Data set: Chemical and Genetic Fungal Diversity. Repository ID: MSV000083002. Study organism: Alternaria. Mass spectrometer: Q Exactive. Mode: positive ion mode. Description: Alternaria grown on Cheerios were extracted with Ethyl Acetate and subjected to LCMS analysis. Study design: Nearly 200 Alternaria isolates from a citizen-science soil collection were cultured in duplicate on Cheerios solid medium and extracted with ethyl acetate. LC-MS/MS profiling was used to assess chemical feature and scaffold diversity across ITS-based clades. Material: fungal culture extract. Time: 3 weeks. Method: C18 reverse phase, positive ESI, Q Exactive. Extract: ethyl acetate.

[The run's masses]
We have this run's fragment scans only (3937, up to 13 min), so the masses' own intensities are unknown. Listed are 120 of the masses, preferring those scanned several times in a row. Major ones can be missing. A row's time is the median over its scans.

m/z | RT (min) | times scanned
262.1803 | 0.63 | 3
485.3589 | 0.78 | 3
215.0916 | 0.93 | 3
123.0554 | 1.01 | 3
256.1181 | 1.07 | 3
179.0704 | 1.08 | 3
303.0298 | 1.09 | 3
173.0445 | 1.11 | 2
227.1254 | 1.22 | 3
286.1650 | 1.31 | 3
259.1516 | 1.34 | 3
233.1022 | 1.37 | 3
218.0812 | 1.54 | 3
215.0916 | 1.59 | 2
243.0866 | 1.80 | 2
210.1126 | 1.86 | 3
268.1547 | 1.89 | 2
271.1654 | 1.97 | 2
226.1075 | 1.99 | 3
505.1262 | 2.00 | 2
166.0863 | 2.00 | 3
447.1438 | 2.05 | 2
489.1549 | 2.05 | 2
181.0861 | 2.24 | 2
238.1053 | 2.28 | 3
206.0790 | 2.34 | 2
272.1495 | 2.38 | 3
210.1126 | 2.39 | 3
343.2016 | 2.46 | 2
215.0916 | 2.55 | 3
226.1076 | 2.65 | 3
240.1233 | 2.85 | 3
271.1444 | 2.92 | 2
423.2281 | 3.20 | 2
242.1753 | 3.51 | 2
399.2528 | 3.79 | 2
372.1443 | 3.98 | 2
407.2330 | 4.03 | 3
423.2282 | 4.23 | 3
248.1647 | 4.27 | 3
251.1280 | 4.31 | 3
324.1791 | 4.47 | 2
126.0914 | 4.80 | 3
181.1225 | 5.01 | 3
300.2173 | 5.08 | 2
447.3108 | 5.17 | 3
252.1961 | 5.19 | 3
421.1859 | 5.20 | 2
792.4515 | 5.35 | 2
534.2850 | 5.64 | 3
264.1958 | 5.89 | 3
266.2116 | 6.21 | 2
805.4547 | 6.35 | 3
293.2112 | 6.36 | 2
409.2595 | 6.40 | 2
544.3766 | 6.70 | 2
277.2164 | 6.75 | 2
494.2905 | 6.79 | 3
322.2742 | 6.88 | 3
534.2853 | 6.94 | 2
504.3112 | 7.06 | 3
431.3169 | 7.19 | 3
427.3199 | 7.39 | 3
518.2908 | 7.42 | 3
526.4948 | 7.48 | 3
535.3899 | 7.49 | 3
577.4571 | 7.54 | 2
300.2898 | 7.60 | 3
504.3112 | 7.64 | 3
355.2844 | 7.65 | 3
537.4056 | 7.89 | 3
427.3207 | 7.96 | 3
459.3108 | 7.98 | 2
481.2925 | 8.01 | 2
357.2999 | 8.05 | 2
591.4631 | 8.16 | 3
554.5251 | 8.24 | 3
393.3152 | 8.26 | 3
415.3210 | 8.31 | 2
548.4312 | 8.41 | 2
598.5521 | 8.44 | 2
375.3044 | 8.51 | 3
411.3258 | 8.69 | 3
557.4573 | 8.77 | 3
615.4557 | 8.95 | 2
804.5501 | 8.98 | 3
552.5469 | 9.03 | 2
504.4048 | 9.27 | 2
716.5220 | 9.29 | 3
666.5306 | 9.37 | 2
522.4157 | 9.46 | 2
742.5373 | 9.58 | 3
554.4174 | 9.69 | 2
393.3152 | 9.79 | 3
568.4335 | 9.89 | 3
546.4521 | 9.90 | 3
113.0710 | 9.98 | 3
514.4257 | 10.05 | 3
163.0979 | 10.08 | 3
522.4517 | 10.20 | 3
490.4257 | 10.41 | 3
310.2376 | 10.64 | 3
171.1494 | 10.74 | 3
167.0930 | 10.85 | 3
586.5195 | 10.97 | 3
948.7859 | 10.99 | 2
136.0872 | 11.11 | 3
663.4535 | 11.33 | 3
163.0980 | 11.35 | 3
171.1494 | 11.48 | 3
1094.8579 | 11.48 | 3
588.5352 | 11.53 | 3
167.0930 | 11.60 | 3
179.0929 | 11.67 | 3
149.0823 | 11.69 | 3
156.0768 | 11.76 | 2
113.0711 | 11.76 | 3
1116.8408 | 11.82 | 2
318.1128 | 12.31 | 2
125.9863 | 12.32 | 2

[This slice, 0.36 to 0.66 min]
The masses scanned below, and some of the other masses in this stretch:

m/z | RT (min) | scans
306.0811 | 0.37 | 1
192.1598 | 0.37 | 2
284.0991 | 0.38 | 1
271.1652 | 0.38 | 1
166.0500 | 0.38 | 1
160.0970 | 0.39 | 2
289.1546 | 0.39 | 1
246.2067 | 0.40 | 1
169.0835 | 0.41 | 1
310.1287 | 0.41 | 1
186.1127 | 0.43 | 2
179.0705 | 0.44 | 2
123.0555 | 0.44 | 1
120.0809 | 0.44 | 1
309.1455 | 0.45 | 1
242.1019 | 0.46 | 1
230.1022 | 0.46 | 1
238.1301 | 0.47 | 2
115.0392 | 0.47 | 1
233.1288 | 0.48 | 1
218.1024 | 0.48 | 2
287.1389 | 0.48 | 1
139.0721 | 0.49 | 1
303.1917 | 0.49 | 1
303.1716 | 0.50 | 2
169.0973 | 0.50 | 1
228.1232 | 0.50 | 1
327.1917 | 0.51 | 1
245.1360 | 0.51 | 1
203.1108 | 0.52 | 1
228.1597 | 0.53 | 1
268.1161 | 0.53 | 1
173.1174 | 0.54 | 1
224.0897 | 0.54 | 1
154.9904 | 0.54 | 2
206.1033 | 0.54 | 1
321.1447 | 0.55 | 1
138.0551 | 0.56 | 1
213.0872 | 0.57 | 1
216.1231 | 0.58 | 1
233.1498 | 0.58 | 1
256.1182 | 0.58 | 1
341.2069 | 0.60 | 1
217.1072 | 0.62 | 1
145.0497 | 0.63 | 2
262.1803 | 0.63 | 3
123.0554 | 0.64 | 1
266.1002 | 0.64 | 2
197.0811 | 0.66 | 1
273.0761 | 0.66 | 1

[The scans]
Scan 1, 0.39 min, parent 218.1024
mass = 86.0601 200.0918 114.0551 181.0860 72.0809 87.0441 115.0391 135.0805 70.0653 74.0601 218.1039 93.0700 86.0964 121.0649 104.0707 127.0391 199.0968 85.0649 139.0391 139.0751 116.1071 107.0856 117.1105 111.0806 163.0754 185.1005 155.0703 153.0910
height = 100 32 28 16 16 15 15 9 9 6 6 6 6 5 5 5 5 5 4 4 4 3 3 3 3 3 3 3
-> Fragments: 200.0918 C9H14NO4+, 115.0391 C5H7O3+, 114.0551 C5H8NO2+, 87.0441 C4H7O2+, 86.0601 C4H8NO+, 72.0809 C4H10N+. C9H16NO5+; most likely C9H15NO5 as [M+H]+. No structure assigned. Confidence 0.98. Class: Carboxylic acids and derivatives.

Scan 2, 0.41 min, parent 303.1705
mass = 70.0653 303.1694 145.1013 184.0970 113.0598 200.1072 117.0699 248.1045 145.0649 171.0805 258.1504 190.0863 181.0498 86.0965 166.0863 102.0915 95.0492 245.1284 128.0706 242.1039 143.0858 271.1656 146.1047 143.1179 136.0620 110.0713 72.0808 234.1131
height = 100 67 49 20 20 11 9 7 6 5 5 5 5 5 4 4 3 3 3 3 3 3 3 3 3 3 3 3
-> Ion formula probably C17H23N2O3+. The call may need more than this one scan. Confidence 0.67.

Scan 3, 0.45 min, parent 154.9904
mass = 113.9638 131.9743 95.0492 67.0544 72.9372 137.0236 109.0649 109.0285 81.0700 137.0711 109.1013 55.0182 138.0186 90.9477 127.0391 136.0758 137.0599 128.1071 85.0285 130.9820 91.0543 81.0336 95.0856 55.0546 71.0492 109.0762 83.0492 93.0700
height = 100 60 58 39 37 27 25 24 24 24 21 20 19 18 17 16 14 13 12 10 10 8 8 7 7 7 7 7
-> Probably not a sample metabolite as such: iron adduct ion, FeC4H7N2O+. A better scan would help confirm this. Confidence 0.91.

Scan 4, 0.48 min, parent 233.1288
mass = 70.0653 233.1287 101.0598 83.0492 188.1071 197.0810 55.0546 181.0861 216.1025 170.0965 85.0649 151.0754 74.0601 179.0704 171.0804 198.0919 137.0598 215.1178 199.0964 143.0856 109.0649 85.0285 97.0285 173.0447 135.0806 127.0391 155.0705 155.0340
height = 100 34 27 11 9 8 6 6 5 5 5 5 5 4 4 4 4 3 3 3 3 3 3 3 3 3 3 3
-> Peaks explained: 216.1025 C13H14NO2+, 188.1071 C12H14NO+, 101.0598 C5H9O2+, 83.0492 C5H7O+, 70.0653 C4H8N+, 55.0546 C4H7+. Ion formula probably C13H17N2O2+. Confidence 0.89.

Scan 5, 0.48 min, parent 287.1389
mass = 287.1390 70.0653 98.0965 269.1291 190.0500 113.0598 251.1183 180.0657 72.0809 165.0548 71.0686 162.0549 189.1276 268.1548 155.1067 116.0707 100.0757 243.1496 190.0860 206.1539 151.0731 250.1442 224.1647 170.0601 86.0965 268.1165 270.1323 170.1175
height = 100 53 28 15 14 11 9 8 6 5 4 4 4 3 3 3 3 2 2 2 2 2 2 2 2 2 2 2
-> Peaks explained: 269.1291 C16H17N2O2+, 190.0500 C10H8NO3+, 98.0965 C6H12N+, 70.0653 C4H8N+. C16H19N2O3+; most likely C16H18N2O3 as [M+H]+. No structure assigned. Confidence 0.82.

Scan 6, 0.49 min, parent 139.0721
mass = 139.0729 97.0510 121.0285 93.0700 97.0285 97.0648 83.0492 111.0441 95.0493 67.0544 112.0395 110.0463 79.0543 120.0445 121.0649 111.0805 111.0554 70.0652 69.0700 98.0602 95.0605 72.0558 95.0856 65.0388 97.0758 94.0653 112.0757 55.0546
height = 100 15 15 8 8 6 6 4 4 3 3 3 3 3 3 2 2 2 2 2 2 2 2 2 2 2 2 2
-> Ion formula probably C4H7N6+. A better scan would help confirm this.

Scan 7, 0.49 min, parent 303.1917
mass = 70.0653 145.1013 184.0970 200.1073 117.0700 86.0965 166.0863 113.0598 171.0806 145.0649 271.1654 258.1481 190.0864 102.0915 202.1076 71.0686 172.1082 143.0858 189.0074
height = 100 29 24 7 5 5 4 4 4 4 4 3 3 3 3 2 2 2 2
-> Ion formula probably C14H27N2O5+. The call may need more than this one scan. Confidence 0.52.

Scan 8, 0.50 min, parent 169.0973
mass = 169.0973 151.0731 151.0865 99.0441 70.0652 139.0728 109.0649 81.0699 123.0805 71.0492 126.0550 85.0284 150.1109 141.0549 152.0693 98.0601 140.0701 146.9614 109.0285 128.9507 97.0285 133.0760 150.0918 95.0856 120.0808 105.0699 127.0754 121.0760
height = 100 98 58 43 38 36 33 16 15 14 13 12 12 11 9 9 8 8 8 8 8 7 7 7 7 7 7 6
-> Assigned ions: 151.0865 C8H11N2O+, 109.0649 C7H9O+, 99.0441 C5H7O2+, 81.0699 C6H9+, 71.0492 C4H7O+, 70.0652 C4H8N+. Ion formula probably C8H13N2O2+. Confidence 0.78.

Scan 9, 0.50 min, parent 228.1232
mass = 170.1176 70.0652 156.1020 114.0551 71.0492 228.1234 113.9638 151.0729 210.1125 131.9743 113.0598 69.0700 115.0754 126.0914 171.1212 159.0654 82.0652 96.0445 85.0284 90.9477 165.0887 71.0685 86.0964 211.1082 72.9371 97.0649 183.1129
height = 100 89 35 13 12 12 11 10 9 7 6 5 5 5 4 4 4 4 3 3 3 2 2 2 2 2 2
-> Assigned product ions: 170.1176 C9H16NO2+, 156.1020 C8H14NO2+, 114.0551 C5H8NO2+, 70.0652 C4H8N+. Ion formula C11H18NO4+; adduct and structure open. Confidence 0.99.

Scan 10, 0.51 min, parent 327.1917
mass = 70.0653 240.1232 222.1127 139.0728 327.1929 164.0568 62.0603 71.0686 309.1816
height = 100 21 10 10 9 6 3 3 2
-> Ion formula probably C16H27N2O5+. Confidence 0.61.

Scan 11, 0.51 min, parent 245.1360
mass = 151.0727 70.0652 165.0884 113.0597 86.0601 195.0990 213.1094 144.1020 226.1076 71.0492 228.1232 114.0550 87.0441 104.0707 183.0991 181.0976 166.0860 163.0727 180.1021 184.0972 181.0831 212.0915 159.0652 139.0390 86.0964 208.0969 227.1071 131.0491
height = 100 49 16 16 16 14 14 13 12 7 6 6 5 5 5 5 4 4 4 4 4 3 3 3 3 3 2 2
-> Ion formula probably C8H17N6O3+. A better scan would help confirm this. Confidence 0.63.
Ranked candidates for C8H16N6O3 [M+H]+: COCNc1nc(NCO)nc(NCOC)n1 21%; COCN(COC)c1nc(N)nc(NCO)n1 10%; other 69%

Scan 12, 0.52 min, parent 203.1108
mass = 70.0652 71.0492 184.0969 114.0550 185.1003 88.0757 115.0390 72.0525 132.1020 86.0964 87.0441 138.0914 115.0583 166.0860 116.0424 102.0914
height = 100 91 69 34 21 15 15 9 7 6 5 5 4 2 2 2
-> C9H16NO4+; most likely C9H15NO4 as [M+H]+. No structure assigned. What was isolated is the M+1 isotope of that ion. Confidence 0.76.

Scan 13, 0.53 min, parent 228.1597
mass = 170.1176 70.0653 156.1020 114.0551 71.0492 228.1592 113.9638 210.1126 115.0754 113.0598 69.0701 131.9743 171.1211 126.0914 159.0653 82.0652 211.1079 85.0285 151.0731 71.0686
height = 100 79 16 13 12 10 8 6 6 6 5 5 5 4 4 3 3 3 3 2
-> C12H22NO3+; most likely C12H21NO3 as [M+H]+. No structure assigned. Confidence 0.82.

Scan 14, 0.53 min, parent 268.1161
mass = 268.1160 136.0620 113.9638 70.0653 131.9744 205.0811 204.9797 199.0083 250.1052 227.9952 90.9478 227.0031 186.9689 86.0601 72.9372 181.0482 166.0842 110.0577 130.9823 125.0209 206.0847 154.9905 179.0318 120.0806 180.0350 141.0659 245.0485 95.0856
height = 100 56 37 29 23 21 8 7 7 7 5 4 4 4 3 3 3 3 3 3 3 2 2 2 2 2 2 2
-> Ion formula C11H19NNaO5+; adduct and structure open. This ion alone may not settle the call.

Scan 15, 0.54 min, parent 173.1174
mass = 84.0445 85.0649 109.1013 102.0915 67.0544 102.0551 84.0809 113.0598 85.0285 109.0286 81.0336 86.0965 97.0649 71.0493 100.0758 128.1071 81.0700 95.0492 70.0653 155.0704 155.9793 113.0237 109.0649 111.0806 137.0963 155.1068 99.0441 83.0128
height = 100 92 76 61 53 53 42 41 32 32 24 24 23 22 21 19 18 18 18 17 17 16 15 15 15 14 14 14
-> Losses from the precursor: H2O to 155.1068, 2 H2O to 137.0963, CH2O2 + H2O to 109.1013. By mass alone: 109.1013 C8H13+, 102.0915 C5H12NO+, 102.0551 C4H8NO2+, 85.0649 C5H9O+, 67.0544 C5H7+.

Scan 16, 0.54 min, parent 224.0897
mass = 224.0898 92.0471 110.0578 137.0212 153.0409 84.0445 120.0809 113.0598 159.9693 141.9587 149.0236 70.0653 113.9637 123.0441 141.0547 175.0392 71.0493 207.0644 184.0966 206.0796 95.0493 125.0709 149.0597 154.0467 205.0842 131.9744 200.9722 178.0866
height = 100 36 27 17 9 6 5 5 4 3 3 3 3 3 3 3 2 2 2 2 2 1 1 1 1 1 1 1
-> Ion formula probably C9H15NNaO4+. This ion alone may not settle the call. Confidence 0.73.

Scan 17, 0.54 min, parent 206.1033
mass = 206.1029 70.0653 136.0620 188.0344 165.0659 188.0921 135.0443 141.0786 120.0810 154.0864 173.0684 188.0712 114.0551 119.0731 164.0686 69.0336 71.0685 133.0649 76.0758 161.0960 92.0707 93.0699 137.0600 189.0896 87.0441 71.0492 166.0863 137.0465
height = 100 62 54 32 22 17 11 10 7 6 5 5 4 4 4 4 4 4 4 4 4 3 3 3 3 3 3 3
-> Losses from the precursor: H2O to 188.0921. By mass alone: 154.0864 C8H12NO2+, 136.0620 C5H6N5+, 114.0551 C5H8NO2+, 70.0653 C4H8N+, 69.0336 C4H5O+. Commonly read as 136.0620 (protonated adenine), 70.0653 (proline immonium), though other structures fit.

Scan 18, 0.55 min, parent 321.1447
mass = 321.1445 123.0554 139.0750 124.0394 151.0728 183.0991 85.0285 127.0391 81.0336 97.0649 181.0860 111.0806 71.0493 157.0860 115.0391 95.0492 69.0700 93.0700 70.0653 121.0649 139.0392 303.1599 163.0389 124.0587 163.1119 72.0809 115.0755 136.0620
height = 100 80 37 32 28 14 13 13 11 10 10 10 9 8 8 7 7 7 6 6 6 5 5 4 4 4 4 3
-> Candidate ion formulas, none certain: C16H21N2O5+ 0.49. By mass alone: 127.0391 C6H7O3+, 124.0394 C6H6NO2+, 123.0554 C6H7N2O+, 85.0285 C4H5O2+, 81.0336 C5H5O+.

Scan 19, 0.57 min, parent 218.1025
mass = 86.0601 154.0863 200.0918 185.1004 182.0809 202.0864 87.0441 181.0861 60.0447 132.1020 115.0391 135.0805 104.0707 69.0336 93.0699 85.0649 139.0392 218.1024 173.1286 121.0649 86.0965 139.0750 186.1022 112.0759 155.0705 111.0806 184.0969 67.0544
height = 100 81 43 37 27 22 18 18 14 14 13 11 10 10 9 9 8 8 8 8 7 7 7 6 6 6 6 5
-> Assigned ions: 200.0918 C9H14NO4+, 154.0863 C8H12NO2+, 86.0601 C4H8NO+. C9H16NO5+; most likely C9H15NO5 as [M+H]+. No structure assigned. Confidence 0.98.

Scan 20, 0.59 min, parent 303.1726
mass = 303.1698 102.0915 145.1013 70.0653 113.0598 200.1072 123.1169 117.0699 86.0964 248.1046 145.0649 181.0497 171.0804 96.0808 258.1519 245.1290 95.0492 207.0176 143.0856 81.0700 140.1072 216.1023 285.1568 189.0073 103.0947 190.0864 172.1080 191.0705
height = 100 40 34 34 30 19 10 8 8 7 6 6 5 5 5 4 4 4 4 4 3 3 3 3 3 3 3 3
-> Losses from the precursor: CH3NO to 258.1519. By mass alone: 145.1013 C11H13+, 123.1169 C9H15+, 113.0598 C6H9O2+, 102.0915 C5H12NO+, 70.0653 C4H8N+. Commonly read as 70.0653 (proline immonium), though other structures fit.

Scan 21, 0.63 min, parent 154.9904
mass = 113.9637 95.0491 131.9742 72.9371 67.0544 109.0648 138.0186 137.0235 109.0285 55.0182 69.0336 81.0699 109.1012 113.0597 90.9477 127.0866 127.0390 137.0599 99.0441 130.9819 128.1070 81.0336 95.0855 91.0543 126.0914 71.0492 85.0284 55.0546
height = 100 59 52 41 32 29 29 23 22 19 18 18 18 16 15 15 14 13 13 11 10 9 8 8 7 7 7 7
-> Probably not a sample metabolite as such: iron adduct ion, FeC4H7N2O+. A better scan would help confirm this. Confidence 0.91.

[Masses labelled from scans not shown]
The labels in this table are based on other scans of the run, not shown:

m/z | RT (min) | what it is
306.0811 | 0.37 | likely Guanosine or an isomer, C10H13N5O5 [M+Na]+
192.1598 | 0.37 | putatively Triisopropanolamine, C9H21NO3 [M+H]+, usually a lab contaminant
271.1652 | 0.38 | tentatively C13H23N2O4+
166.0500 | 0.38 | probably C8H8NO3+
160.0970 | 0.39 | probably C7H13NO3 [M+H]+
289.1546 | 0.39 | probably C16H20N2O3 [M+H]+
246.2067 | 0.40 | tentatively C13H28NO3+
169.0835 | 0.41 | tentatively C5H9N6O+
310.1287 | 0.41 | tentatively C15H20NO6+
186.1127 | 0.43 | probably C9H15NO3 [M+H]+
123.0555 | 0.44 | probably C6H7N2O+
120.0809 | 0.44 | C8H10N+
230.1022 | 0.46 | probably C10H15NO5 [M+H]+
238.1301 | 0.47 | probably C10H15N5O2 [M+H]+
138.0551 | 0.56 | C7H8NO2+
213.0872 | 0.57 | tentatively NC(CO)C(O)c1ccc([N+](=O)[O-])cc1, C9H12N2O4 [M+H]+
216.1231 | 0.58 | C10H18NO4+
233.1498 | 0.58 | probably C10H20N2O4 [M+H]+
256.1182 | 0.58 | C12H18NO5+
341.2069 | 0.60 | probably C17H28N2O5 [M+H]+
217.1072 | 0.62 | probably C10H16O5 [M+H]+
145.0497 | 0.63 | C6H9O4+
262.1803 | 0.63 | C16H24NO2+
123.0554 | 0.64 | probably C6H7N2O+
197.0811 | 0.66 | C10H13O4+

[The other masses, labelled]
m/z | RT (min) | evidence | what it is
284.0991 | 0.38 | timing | probably [M+H]+ of the molecule that gives 306.0811 (likely Guanosine or an isomer)
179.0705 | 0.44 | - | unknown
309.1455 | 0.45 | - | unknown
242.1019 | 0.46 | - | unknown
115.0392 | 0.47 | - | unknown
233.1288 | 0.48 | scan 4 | tentatively C13H17N2O2+
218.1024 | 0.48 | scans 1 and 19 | probably C9H15NO5 [M+H]+
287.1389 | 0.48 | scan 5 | probably C16H18N2O3 [M+H]+
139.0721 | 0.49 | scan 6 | tentatively C4H7N6+
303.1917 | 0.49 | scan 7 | tentatively C14H27N2O5+
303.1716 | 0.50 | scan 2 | tentatively C17H23N2O3+
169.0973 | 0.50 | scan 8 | tentatively C8H13N2O2+
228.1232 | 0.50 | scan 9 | C11H18NO4+
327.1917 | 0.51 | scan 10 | tentatively C16H27N2O5+
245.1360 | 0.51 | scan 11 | tentatively C8H17N6O3+
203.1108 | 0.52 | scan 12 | perhaps an isotope peak of C9H16NO4+
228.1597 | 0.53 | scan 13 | probably C12H21NO3 [M+H]+
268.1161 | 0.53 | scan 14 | probably C11H19NNaO5+
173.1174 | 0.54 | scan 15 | unknown
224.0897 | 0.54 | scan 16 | tentatively C9H15NNaO4+
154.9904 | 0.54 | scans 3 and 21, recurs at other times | probably an iron adduct ion (perhaps background, or a peak's tail)
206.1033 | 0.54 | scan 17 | unknown
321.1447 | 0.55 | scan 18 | unknown
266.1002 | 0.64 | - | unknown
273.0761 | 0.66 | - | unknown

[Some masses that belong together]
- At 0.37 min, 2 masses probably come from one molecule, likely Guanosine or an isomer (C10H13N5O5): 306.0811 [M+Na]+ and 284.0991 [M+H]+.